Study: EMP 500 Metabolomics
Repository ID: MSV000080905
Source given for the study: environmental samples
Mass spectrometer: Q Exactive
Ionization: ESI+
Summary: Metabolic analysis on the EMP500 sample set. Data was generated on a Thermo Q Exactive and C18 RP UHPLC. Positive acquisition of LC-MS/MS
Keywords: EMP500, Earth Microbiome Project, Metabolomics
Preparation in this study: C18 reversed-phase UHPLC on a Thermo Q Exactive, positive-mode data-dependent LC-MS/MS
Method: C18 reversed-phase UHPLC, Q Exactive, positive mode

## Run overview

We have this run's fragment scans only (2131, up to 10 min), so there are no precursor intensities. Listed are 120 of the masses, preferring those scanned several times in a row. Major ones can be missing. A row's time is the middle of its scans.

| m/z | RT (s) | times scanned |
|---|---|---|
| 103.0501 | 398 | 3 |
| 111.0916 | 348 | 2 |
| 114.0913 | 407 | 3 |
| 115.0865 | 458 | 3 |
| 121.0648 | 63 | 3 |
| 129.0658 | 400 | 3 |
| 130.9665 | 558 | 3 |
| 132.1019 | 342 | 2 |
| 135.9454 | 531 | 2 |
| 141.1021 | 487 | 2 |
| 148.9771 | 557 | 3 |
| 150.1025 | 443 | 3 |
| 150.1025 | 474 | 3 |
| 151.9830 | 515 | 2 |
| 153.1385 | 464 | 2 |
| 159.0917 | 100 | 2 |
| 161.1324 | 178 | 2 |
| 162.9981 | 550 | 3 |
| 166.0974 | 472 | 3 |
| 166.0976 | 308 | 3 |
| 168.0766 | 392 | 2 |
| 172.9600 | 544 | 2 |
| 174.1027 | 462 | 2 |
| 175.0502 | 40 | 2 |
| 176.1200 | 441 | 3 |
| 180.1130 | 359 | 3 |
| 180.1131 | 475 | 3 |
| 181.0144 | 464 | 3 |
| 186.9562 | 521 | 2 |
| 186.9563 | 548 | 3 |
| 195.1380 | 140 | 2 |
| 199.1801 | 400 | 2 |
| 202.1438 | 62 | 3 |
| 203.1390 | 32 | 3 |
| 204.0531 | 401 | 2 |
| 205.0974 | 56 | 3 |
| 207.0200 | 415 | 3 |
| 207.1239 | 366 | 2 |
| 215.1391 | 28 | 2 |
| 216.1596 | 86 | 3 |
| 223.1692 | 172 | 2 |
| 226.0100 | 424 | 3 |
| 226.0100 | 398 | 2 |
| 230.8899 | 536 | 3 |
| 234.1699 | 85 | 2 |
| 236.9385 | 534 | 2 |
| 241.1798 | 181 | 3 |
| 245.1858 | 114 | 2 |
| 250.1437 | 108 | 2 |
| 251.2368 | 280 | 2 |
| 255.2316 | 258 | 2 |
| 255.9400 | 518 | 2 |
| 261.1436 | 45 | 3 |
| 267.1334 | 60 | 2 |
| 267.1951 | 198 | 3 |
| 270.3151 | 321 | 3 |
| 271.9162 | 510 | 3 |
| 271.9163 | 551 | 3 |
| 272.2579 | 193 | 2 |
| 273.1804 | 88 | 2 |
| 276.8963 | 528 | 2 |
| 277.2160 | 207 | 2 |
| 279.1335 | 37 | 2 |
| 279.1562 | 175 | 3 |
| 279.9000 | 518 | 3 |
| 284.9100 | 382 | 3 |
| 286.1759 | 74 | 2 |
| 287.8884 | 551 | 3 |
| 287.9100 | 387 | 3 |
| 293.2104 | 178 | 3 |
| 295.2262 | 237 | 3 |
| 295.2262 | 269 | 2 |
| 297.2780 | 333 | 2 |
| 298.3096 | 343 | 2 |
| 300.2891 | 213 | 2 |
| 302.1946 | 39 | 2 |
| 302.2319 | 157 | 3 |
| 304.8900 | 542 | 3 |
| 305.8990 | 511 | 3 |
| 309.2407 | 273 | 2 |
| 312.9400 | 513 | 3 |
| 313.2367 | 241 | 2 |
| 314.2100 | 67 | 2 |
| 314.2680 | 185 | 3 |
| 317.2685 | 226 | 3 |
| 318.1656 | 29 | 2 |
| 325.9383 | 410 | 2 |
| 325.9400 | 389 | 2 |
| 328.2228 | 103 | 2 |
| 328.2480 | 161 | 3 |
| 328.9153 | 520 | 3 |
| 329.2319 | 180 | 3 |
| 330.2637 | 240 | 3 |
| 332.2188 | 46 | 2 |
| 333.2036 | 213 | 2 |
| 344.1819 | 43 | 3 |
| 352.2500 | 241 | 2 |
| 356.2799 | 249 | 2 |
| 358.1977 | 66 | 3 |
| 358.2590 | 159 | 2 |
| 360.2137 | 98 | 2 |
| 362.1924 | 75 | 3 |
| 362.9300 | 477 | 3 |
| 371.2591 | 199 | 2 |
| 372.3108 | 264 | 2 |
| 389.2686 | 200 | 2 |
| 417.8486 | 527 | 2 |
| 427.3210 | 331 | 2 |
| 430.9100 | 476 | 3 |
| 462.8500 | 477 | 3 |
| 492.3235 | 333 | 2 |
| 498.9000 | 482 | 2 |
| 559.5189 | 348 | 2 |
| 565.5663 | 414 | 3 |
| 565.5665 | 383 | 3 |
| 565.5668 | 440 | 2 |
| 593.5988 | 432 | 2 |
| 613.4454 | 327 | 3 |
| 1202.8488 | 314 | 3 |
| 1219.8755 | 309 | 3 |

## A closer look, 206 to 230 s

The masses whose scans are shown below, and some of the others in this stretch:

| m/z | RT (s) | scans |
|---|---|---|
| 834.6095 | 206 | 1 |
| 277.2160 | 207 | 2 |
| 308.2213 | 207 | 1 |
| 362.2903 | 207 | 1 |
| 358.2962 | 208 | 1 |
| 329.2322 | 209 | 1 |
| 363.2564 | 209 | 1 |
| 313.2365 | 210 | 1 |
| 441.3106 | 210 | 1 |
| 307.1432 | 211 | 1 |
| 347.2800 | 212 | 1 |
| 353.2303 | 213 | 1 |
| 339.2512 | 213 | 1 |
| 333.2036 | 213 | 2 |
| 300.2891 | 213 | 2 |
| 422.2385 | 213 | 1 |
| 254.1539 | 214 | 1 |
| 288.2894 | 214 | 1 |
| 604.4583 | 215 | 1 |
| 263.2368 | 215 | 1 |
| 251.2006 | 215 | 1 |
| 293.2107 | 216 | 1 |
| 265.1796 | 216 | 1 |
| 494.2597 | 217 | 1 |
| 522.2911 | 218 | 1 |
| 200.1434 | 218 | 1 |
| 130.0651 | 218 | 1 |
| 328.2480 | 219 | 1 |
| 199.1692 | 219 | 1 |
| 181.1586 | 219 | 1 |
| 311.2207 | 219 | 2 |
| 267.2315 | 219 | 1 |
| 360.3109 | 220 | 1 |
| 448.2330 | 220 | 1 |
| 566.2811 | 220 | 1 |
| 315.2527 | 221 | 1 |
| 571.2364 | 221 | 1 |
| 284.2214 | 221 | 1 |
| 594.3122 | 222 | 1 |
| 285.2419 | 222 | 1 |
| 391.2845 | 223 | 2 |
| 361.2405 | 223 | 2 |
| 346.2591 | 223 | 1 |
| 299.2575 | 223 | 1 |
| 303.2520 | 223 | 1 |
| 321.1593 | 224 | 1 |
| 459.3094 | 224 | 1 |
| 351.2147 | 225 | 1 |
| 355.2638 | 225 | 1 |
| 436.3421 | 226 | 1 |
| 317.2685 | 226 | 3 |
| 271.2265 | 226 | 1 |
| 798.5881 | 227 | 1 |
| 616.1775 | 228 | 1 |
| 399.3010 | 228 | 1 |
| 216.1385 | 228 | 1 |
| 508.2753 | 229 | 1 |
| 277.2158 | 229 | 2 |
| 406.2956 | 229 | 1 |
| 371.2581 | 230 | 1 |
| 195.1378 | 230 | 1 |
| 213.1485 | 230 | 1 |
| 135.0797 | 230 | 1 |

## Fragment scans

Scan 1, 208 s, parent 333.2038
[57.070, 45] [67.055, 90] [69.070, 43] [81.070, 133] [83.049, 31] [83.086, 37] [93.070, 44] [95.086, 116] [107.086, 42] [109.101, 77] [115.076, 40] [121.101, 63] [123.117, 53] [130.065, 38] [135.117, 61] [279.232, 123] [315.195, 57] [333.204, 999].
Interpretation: Tentative composition C18H30NaO4+. Confidence 0.56.
Fragment ions:
- 333.204: precursor
- 315.195: C18H28NaO3+
- 135.117: C10H15+
- 123.117: C9H15+
- 121.101: C9H13+
- 115.076: C6H11O2+
- 109.101: C8H13+
- 107.086: C8H11+
- 95.086: C7H11+
- 93.070: C7H9+
- 83.086: C6H11+
- 83.049: C5H7O+
- 81.070: C6H9+
- 69.070: C5H9+
- 67.055: C5H7+
- 57.070: C4H9+

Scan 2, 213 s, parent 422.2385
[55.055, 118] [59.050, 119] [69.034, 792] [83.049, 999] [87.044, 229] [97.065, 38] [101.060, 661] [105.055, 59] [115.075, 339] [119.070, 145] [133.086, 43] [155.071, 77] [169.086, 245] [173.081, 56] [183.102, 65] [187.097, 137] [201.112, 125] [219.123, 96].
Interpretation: C19H36NO9+; most likely C19H32O9 as [M+NH4]+. No structure assigned. Confidence 0.97. Class: Carboxylic acids and derivatives.
Fragment ions:
- 219.123: C10H19O5+
- 201.112: C10H17O4+
- 187.097: C9H15O4+
- 183.102: C10H15O3+
- 173.081: C8H13O4+
- 169.086: C9H13O3+
- 155.071: C8H11O3+
- 133.086: C6H13O3+
- 119.070: C5H11O3+
- 115.075: C6H11O2+
- 105.055: C4H9O3+
- 101.060: C5H9O2+
- 87.044: C4H7O2+
- 83.049: C5H7O+
- 69.034: C4H5O+
- 59.050: C3H7O+
- 55.055: C4H7+

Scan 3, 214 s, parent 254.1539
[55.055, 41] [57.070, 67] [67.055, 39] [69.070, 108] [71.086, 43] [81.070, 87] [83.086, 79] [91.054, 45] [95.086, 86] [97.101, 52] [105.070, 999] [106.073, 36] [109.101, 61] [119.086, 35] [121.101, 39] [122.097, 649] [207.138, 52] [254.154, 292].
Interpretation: C17H20NO+; most likely C17H19NO as [M+H]+. No structure assigned. Confidence 0.94. Class: Fatty Acyls.
Fragment ions:
- 254.154: precursor
- 122.097: C8H12N+
- 109.101: C8H13+
- 105.070: C8H9+
- 97.101: C7H13+
- 95.086: C7H11+
- 91.054: C7H7+
- 83.086: C6H11+
- 81.070: C6H9+
- 71.086: C5H11+
- 69.070: C5H9+
- 57.070: C4H9+
- 55.055: C4H7+

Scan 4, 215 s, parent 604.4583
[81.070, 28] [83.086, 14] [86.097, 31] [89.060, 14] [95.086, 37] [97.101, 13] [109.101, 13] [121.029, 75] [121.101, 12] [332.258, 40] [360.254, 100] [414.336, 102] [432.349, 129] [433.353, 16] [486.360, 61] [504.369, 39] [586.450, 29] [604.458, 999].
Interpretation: Formula C36H61NO6 ([M+H]+), rings plus double bonds: 7. No structure assigned.
Fragment ions:
- 604.458: precursor
- 586.450: C36H60NO5+
- 504.369: C30H50NO5+
- 486.360: C30H48NO4+
- 432.349: C27H46NO3+
- 414.336: C27H44NO2+
- 360.254: C22H34NO3+
- 332.258: C21H34NO2+
- 121.101: C9H13+
- 121.029: C7H5O2+
- 109.101: C8H13+
- 97.101: C7H13+
- 95.086: C7H11+
- 86.097: C5H12N+
- 83.086: C6H11+
- 81.070: C6H9+

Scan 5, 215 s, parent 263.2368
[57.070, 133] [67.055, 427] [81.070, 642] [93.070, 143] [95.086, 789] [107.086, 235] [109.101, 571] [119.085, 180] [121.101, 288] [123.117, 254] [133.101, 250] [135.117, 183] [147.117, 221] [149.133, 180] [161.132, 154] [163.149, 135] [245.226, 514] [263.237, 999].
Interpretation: Composition C18H31O+; not identified further. Confidence 1.00. Class: Fatty Acyls.
Fragment ions:
- 263.237: precursor
- 245.226: C18H29+
- 163.149: C12H19+
- 161.132: C12H17+
- 149.133: C11H17+
- 147.117: C11H15+
- 135.117: C10H15+
- 133.101: C10H13+
- 123.117: C9H15+
- 121.101: C9H13+
- 119.085: C9H11+
- 109.101: C8H13+
- 107.086: C8H11+
- 95.086: C7H11+
- 93.070: C7H9+
- 81.070: C6H9+
- 67.055: C5H7+
- 57.070: C4H9+

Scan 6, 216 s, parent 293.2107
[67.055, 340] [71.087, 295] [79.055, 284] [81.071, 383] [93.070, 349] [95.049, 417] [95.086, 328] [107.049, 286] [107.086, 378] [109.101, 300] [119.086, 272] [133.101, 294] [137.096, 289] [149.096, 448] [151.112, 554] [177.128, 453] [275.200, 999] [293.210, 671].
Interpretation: Composition C18H29O3+; not identified further. Confidence 1.00. Class: Fatty Acyls.
Fragment ions:
- 293.210: precursor
- 275.200: C18H27O2+
- 177.128: C12H17O+
- 151.112: C10H15O+
- 149.096: C10H13O+
- 137.096: C9H13O+
- 133.101: C10H13+
- 119.086: C9H11+
- 109.101: C8H13+
- 107.086: C8H11+
- 107.049: C7H7O+
- 95.086: C7H11+
- 95.049: C6H7O+
- 93.070: C7H9+

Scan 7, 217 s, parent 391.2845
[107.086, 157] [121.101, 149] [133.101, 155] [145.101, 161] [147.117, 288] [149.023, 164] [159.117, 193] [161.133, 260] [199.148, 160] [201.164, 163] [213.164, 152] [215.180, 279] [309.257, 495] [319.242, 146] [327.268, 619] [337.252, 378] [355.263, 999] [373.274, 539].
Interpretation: Neutral formula C24H38O4 ([M+H]+); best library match 12-Ketolithocholic acid, SMILES CC(CCC(=O)O)C1CCC2C3CCC4CC(O)CCC4(C)C3CC(=O)C12C. Compound class: Lipids and lipid-like molecules > Steroids and steroid derivatives.
Fragment ions:
- 373.274: C24H37O3+
- 355.263: C24H35O2+
- 337.252: C24H33O+
- 327.268: C23H35O+
- 319.242: C24H31+
- 309.257: C23H33+
- 215.180: C16H23+
- 213.164: C16H21+
- 201.164: C15H21+
- 199.148: C15H19+
- 161.133: C12H17+
- 159.117: C12H15+
- 147.117: C11H15+
- 145.101: C11H13+
- 133.101: C10H13+
- 121.101: C9H13+
- 107.086: C8H11+

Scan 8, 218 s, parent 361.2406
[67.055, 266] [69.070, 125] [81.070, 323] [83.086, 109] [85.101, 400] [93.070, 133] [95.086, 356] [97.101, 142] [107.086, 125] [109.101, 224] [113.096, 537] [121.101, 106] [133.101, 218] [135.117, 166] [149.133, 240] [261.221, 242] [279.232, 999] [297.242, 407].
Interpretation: Candidate ion formulas, none certain: C19H37O4S+, score 0.47. Small ions: 149.133 C11H17+, 135.117 C10H15+, 133.101 C10H13+, 121.101 C9H13+, 113.096 C7H13O+, 109.101 C8H13+, 107.086 C8H11+, 97.101 C7H13+, 95.086 C7H11+, 93.070 C7H9+, 85.101 C6H13+, 83.086 C6H11+, 81.070 C6H9+, 69.070 C5H9+, 67.055 C5H7+.

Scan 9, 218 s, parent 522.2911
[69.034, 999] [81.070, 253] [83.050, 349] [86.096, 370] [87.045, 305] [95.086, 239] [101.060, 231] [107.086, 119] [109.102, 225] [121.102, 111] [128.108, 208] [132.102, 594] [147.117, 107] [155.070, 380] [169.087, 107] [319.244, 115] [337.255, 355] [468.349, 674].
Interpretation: Tentative composition C24H44NO11+. Confidence 0.53.
Fragment ions:
- 169.087: C9H13O3+
- 155.070: C8H11O3+
- 147.117: C11H15+
- 121.102: C9H13+
- 109.102: C8H13+
- 107.086: C8H11+
- 101.060: C5H9O2+
- 95.086: C7H11+
- 87.045: C4H7O2+
- 83.050: C5H7O+
- 81.070: C6H9+
- 69.034: C4H5O+

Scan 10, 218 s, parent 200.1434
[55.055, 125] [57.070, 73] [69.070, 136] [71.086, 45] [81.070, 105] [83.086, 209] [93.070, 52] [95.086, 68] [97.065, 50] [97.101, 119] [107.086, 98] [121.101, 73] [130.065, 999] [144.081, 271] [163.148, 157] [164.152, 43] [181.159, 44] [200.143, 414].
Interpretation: C14H18N+; most likely C14H17N as [M+H]+. No structure assigned. Confidence 0.73.
Structure candidates for C14H17N [M+H]+, most likely first:
- 3-(4-methylpent-3-enyl)-1H-indole, CC(C)=CCCc1c[nH]c2ccccc12: 38%
- 3-(2,3-dimethylbut-3-enyl)-1H-indole, C=C(C)C(C)Cc1c[nH]c2ccccc12: 4%
- something else: 58%
Fragment ions:
- 200.143: precursor
- 144.081: C10H10N+
- 130.065: C9H8N+
- 121.101: C9H13+
- 107.086: C8H11+
- 97.101: C7H13+
- 95.086: C7H11+
- 93.070: C7H9+
- 83.086: C6H11+
- 81.070: C6H9+
- 71.086: C5H11+
- 69.070: C5H9+
- 57.070: C4H9+
- 55.055: C4H7+

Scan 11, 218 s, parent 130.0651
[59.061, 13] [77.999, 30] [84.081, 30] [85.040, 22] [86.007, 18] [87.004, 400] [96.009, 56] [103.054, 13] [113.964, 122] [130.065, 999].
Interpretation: Composition C9H8N+; not identified further. Possibly formed in the source.

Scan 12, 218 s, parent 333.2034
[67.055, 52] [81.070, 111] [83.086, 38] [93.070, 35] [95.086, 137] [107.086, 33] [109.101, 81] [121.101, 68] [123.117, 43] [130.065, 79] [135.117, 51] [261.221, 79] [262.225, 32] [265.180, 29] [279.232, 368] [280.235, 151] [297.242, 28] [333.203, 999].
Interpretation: C18H30NaO4+; most likely C18H30O4 as [M+Na]+. No structure assigned. A better scan would help confirm this. Confidence 0.73.
Fragment ions:
- 333.203: precursor
- 265.180: C16H25O3+
- 135.117: C10H15+
- 123.117: C9H15+
- 121.101: C9H13+
- 109.101: C8H13+
- 107.086: C8H11+
- 95.086: C7H11+
- 93.070: C7H9+
- 83.086: C6H11+
- 81.070: C6H9+
- 67.055: C5H7+

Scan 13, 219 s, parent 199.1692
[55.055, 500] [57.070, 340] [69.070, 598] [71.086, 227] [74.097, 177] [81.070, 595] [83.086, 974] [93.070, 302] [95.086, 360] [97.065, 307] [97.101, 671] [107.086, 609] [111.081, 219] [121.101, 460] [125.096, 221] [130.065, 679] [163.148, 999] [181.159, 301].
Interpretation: Composition C12H23O2+; not identified further. Confidence 1.00.
Fragment ions:
- 181.159: C12H21O+
- 163.148: C12H19+
- 125.096: C8H13O+
- 121.101: C9H13+
- 111.081: C7H11O+
- 107.086: C8H11+
- 97.101: C7H13+
- 97.065: C6H9O+
- 95.086: C7H11+
- 93.070: C7H9+
- 83.086: C6H11+
- 81.070: C6H9+
- 71.086: C5H11+
- 69.070: C5H9+
- 57.070: C4H9+
- 55.055: C4H7+

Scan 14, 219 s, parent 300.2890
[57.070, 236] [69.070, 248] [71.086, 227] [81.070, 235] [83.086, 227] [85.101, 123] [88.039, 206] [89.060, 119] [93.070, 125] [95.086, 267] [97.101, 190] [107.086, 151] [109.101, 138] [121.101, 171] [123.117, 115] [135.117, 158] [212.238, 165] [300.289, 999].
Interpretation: Composition C18H38NO2+; not identified further. Confidence 1.00.
Structure candidates for C18H37NO2 [M+H]+, most likely first:
- 6-hydroxyoctadecanamide, CCCCCCCCCCCCC(O)CCCCC(N)=O: 5%
- 7-hydroxyoctadecanamide, CCCCCCCCCCCC(O)CCCCCC(N)=O: 4%
- 3-hydroxyoctadecanamide, CCCCCCCCCCCCCCCC(O)CC(N)=O (in silico): 4%
- 4-hydroxyoctadecanamide, CCCCCCCCCCCCCCC(O)CCC(N)=O: 3%
- something else: 84%
Fragment ions:
- 300.289: precursor
- 212.238: C14H30N+
- 135.117: C10H15+
- 123.117: C9H15+
- 121.101: C9H13+
- 109.101: C8H13+
- 107.086: C8H11+
- 97.101: C7H13+
- 95.086: C7H11+
- 93.070: C7H9+
- 88.039: C3H6NO2+
- 85.101: C6H13+
- 83.086: C6H11+
- 81.070: C6H9+
- 71.086: C5H11+
- 69.070: C5H9+
- 57.070: C4H9+

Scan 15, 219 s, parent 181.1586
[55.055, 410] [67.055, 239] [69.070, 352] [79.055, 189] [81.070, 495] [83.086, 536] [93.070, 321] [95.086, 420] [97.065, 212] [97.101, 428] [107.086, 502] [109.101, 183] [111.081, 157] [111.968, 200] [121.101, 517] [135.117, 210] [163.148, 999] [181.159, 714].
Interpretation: Composition C12H21O+; not identified further. Confidence 1.00.
Fragment ions:
- 181.159: precursor
- 163.148: C12H19+
- 135.117: C10H15+
- 121.101: C9H13+
- 111.081: C7H11O+
- 109.101: C8H13+
- 107.086: C8H11+
- 97.101: C7H13+
- 97.065: C6H9O+
- 95.086: C7H11+
- 93.070: C7H9+
- 83.086: C6H11+
- 81.070: C6H9+
- 79.055: C6H7+
- 69.070: C5H9+
- 67.055: C5H7+
- 55.055: C4H7+

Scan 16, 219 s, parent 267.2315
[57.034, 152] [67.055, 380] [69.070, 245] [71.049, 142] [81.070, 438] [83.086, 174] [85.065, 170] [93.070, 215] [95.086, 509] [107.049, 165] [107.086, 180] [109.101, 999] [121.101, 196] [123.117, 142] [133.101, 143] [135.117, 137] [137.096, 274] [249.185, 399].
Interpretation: Composition C17H31O2+; not identified further. Confidence 1.00.
Fragment ions:
- 137.096: C9H13O+
- 135.117: C10H15+
- 133.101: C10H13+
- 123.117: C9H15+
- 121.101: C9H13+
- 109.101: C8H13+
- 107.086: C8H11+
- 107.049: C7H7O+
- 95.086: C7H11+
- 93.070: C7H9+
- 85.065: C5H9O+
- 83.086: C6H11+
- 81.070: C6H9+
- 71.049: C4H7O+
- 69.070: C5H9+
- 67.055: C5H7+
- 57.034: C3H5O+

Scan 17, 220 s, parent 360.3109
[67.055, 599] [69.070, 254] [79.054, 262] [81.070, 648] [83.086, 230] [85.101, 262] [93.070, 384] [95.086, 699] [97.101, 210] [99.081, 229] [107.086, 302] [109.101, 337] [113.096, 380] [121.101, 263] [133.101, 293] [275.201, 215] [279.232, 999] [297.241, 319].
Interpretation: C20H42NO4+; most likely C20H38O4 as [M+NH4]+. No structure assigned. Confidence 0.86. Class: Fatty Acyls.
Fragment ions:
- 297.241: C18H33O3+
- 279.232: C18H31O2+
- 133.101: C10H13+
- 121.101: C9H13+
- 113.096: C7H13O+
- 109.101: C8H13+
- 107.086: C8H11+
- 99.081: C6H11O+
- 97.101: C7H13+
- 95.086: C7H11+
- 93.070: C7H9+
- 85.101: C6H13+
- 83.086: C6H11+
- 81.070: C6H9+
- 79.054: C6H7+
- 69.070: C5H9+
- 67.055: C5H7+

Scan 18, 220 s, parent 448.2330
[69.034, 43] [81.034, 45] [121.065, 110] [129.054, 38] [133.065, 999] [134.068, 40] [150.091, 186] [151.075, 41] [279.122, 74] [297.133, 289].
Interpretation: C24H34NO7+; most likely C24H30O7 as [M+NH4]+. No structure assigned. Confidence 0.89. Class: Benzene and substituted derivatives.
Fragment ions:
- 297.133: C15H21O6+
- 279.122: C15H19O5+
- 151.075: C9H11O2+
- 150.091: C9H12NO+
- 133.065: C9H9O+
- 121.065: C8H9O+
- 81.034: C5H5O+
- 69.034: C4H5O+

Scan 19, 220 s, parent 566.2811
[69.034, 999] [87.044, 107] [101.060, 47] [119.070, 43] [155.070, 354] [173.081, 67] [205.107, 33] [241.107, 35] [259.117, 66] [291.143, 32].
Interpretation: C25H44NO13+; most likely C25H40O13 as [M+NH4]+. No structure assigned. Confidence 0.99. Class: Carboxylic acids and derivatives.
Structure candidates for C25H40O13 [M+NH4]+, most likely first:
- COC(=O)CC(C)OC(=O)CC(C)OC(=O)CC(C)OC(=O)CC(C)OC(=O)CC(C)OC(=O)CC(C)O (in silico): 20%
- something else: 80%
Fragment ions:
- 259.117: C12H19O6+
- 173.081: C8H13O4+
- 155.070: C8H11O3+
- 119.070: C5H11O3+
- 101.060: C5H9O2+
- 87.044: C4H7O2+
- 69.034: C4H5O+

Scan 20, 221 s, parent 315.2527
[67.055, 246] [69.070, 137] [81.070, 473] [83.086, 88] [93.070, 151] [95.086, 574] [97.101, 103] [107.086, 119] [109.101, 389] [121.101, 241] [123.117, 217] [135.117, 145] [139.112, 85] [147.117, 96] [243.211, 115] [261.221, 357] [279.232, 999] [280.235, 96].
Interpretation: C18H35O4+; most likely C18H34O4 as [M+H]+. No structure assigned. Confidence 0.81.
Structure candidates for C18H34O4 [M+H]+, most likely first:
- 18-hydroxy-(9,10)-epoxy-octadecanoate, O=C(O)CCCCCCCC1OC1CCCCCCCCO: 10%
- something else: 90%
Fragment ions:
- 279.232: C18H31O2+
- 261.221: C18H29O+
- 243.211: C18H27+
- 147.117: C11H15+
- 139.112: C9H15O+
- 135.117: C10H15+
- 123.117: C9H15+
- 121.101: C9H13+
- 109.101: C8H13+
- 107.086: C8H11+
- 97.101: C7H13+
- 95.086: C7H11+
- 93.070: C7H9+
- 83.086: C6H11+
- 81.070: C6H9+
- 69.070: C5H9+
- 67.055: C5H7+

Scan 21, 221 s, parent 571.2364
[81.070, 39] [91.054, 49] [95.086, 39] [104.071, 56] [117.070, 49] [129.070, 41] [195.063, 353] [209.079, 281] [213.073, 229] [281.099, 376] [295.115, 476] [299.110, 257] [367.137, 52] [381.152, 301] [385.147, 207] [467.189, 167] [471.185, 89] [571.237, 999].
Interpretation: Comes out with scan 19, and the two masses fit one molecule, C25H40O13, as [M+NH4]+ there and [M+Na]+ here. The ion is then C25H40NaO13+.
Structure candidates for C25H40O13 [M+Na]+, most likely first:
- COC(=O)CC(C)OC(=O)CC(C)OC(=O)CC(C)OC(=O)CC(C)OC(=O)CC(C)OC(=O)CC(C)O (in silico): 18%
- CCC(O)C(=O)OC(CC)C(=O)OC(CC)C(=O)OC(CC)C(=O)OC(CC)C(=O)OC(CC)C(=O)OC: 4%
- something else: 78%
Fragment ions:
- 571.237: precursor
- 385.147: C16H26NaO9+
- 381.152: C17H26NaO8+
- 367.137: C16H24NaO8+
- 299.110: C12H20NaO7+
- 295.115: C13H20NaO6+
- 281.099: C12H18NaO6+
- 213.073: C8H14NaO5+
- 209.079: C9H14NaO4+
- 195.063: C8H12NaO4+
- 129.070: C10H9+
- 117.070: C9H9+
- 95.086: C7H11+
- 91.054: C7H7+
- 81.070: C6H9+

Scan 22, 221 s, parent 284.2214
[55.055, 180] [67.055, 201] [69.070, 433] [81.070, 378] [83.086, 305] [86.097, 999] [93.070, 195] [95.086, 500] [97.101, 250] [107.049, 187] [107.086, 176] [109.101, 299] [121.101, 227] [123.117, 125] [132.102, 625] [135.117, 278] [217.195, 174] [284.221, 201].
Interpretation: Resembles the [M+H]+ spectrum of FA 16:1 amide of leucine (m/z 368.3159); the precursor differs by -C6H12. (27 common, 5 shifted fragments) That gives C16H29NO3 ([M+H]+). The link is tentative.
Fragment ions:
- 284.221: precursor
- 135.117: C10H15+
- 132.102: C6H14NO2+
- 123.117: C9H15+
- 121.101: C9H13+
- 109.101: C8H13+
- 107.086: C8H11+
- 97.101: C7H13+
- 95.086: C7H11+
- 93.070: C7H9+
- 86.097: C5H12N+
- 83.086: C6H11+
- 81.070: C6H9+
- 69.070: C5H9+
- 67.055: C5H7+
- 55.055: C4H7+

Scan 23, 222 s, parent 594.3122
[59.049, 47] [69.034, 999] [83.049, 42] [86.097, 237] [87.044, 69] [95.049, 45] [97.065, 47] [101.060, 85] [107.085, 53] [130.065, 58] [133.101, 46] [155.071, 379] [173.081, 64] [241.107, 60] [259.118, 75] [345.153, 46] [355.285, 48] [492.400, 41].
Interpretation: Composition C27H48NO13+; not identified further. Confidence 0.99. Class: Carboxylic acids and derivatives.
Fragment ions:
- 355.285: C21H39O4+
- 345.153: C16H25O8+
- 259.118: C12H19O6+
- 241.107: C12H17O5+
- 173.081: C8H13O4+
- 155.071: C8H11O3+
- 133.101: C10H13+
- 107.085: C8H11+
- 101.060: C5H9O2+
- 97.065: C6H9O+
- 95.049: C6H7O+
- 87.044: C4H7O2+
- 83.049: C5H7O+
- 69.034: C4H5O+
- 59.049: C3H7O+

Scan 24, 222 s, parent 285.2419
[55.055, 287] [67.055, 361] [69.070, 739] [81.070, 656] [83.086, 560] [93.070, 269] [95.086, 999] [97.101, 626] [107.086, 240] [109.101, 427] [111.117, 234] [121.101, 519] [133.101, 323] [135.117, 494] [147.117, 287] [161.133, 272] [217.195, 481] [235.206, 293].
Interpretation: Composition C17H33O3+; not identified further. Confidence 1.00. Class: Fatty Acyls.
Fragment ions:
- 235.206: C16H27O+
- 217.195: C16H25+
- 147.117: C11H15+
- 135.117: C10H15+
- 133.101: C10H13+
- 121.101: C9H13+
- 111.117: C8H15+
- 109.101: C8H13+
- 107.086: C8H11+
- 97.101: C7H13+
- 95.086: C7H11+
- 93.070: C7H9+
- 83.086: C6H11+
- 81.070: C6H9+
- 69.070: C5H9+
- 67.055: C5H7+
- 55.055: C4H7+

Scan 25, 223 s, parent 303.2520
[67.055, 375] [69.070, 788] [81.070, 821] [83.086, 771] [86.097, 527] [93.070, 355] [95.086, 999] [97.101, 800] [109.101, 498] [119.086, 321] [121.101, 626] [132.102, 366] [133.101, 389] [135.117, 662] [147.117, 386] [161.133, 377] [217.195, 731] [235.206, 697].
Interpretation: Small ions: 97.101 C7H13+, 95.086 C7H11+, 93.070 C7H9+, 86.097 C5H12N+, 83.086 C6H11+, 81.070 C6H9+, 69.070 C5H9+, 67.055 C5H7+. Often a marker: 86.097 (leucine or isoleucine immonium); isomers are possible.

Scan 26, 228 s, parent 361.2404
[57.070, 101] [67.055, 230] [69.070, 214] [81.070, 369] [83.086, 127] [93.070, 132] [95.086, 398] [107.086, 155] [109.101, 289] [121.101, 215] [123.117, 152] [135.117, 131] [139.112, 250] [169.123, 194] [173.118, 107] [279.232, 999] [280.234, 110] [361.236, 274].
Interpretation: Candidate ion formulas, none certain: C19H37O4S+, score 0.54. If right, neutral C19H36O4S, [M+H]+. Assuming C19H37O4S+: fragment formulas: 279.232 C18H31O2+, 173.118 C9H17O3+, 169.123 C10H17O2+, 139.112 C9H15O+, 135.117 C10H15+, 123.117 C9H15+, 121.101 C9H13+, 109.101 C8H13+, 107.086 C8H11+, 95.086 C7H11+, 93.070 C7H9+, 83.086 C6H11+, 81.070 C6H9+, 69.070 C5H9+, 67.055 C5H7+, 57.070 C4H9+.

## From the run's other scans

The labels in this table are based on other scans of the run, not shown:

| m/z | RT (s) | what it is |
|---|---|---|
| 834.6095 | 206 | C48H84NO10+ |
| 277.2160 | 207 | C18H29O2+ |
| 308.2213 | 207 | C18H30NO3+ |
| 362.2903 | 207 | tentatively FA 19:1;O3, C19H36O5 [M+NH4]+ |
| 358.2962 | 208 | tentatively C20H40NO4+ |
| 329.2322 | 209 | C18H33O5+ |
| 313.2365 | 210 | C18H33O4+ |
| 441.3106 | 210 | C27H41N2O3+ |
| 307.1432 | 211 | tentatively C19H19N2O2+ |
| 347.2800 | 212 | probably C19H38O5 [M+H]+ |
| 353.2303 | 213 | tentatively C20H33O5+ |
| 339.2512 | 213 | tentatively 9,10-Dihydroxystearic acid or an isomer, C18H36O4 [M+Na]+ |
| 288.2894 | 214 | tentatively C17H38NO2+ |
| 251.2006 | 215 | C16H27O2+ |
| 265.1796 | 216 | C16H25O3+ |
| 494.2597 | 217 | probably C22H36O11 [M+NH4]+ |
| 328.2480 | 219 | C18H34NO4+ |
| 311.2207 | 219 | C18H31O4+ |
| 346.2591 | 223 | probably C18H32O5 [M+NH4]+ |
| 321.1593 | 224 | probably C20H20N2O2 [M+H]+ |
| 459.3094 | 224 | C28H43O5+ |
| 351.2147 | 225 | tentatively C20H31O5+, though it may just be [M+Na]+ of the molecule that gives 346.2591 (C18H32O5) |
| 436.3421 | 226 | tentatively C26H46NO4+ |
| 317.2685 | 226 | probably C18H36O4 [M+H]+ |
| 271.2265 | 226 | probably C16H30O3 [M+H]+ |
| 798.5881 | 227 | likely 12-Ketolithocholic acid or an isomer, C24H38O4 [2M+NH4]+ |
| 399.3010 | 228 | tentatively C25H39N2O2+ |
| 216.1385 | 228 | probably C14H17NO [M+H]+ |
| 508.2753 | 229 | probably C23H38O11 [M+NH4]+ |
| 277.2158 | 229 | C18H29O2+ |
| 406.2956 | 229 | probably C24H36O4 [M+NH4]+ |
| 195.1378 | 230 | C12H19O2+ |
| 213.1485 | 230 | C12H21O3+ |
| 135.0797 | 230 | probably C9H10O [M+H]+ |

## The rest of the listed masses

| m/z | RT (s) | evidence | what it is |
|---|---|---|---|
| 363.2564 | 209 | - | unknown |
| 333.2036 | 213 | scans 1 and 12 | probably C18H30O4 [M+Na]+ |
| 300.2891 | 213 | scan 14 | C18H38NO2+ |
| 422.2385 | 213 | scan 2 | probably C19H32O9 [M+NH4]+ |
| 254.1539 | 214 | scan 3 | probably C17H19NO [M+H]+ |
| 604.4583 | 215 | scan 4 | probably C36H61NO6 [M+H]+ |
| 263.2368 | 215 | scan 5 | C18H31O+ |
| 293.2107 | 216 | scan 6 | C18H29O3+ |
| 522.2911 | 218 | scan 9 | tentatively C24H44NO11+ |
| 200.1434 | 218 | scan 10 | probably C14H17N [M+H]+ |
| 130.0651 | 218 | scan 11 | probably C9H8N+ |
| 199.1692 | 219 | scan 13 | C12H23O2+ |
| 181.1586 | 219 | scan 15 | C12H21O+ |
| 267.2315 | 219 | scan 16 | C17H31O2+ |
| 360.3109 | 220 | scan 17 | probably C20H38O4 [M+NH4]+ |
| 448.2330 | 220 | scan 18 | probably C24H30O7 [M+NH4]+ |
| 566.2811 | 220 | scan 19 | probably C25H40O13 [M+NH4]+ |
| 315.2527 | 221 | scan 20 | probably C18H34O4 [M+H]+ |
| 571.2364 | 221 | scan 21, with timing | probably [M+Na]+ of the molecule that gives 566.2811 (C25H40O13) |
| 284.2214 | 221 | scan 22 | probably C16H29NO3 [M+H]+ |
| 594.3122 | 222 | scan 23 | C27H48NO13+ |
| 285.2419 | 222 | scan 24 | C17H33O3+ |
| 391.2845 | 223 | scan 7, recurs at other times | putatively 12-Ketolithocholic acid, C24H38O4 [M+H]+ (perhaps background, or a peak's tail) |
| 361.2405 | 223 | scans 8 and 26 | unknown |
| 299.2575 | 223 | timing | probably [M+H-H2O]+ of the molecule that gives 317.2685 (C18H36O4) |
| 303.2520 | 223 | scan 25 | unknown |
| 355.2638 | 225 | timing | probably [M+H-2H2O]+ of the molecule that gives 798.5881 (likely 12-Ketolithocholic acid or an isomer) |
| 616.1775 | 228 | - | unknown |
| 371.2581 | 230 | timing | probably [M+H-H2O]+ of the molecule that gives 406.2956 (C24H36O4) |

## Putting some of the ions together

- At 220 s, 2 masses probably come from one molecule, C25H40O13: 566.2811 [M+NH4]+ and 571.2364 [M+Na]+.
- At 226 s, 2 masses probably come from one molecule, C18H36O4: 317.2685 [M+H]+ and 299.2575 [M+H-H2O]+.
- At 227 s, 2 masses probably come from one molecule, likely 12-Ketolithocholic acid or an isomer (C24H38O4): 798.5881 [2M+NH4]+ and 355.2638 [M+H-2H2O]+.
- At 229 s, 2 masses probably come from one molecule, C24H36O4: 406.2956 [M+NH4]+ and 371.2581 [M+H-H2O]+.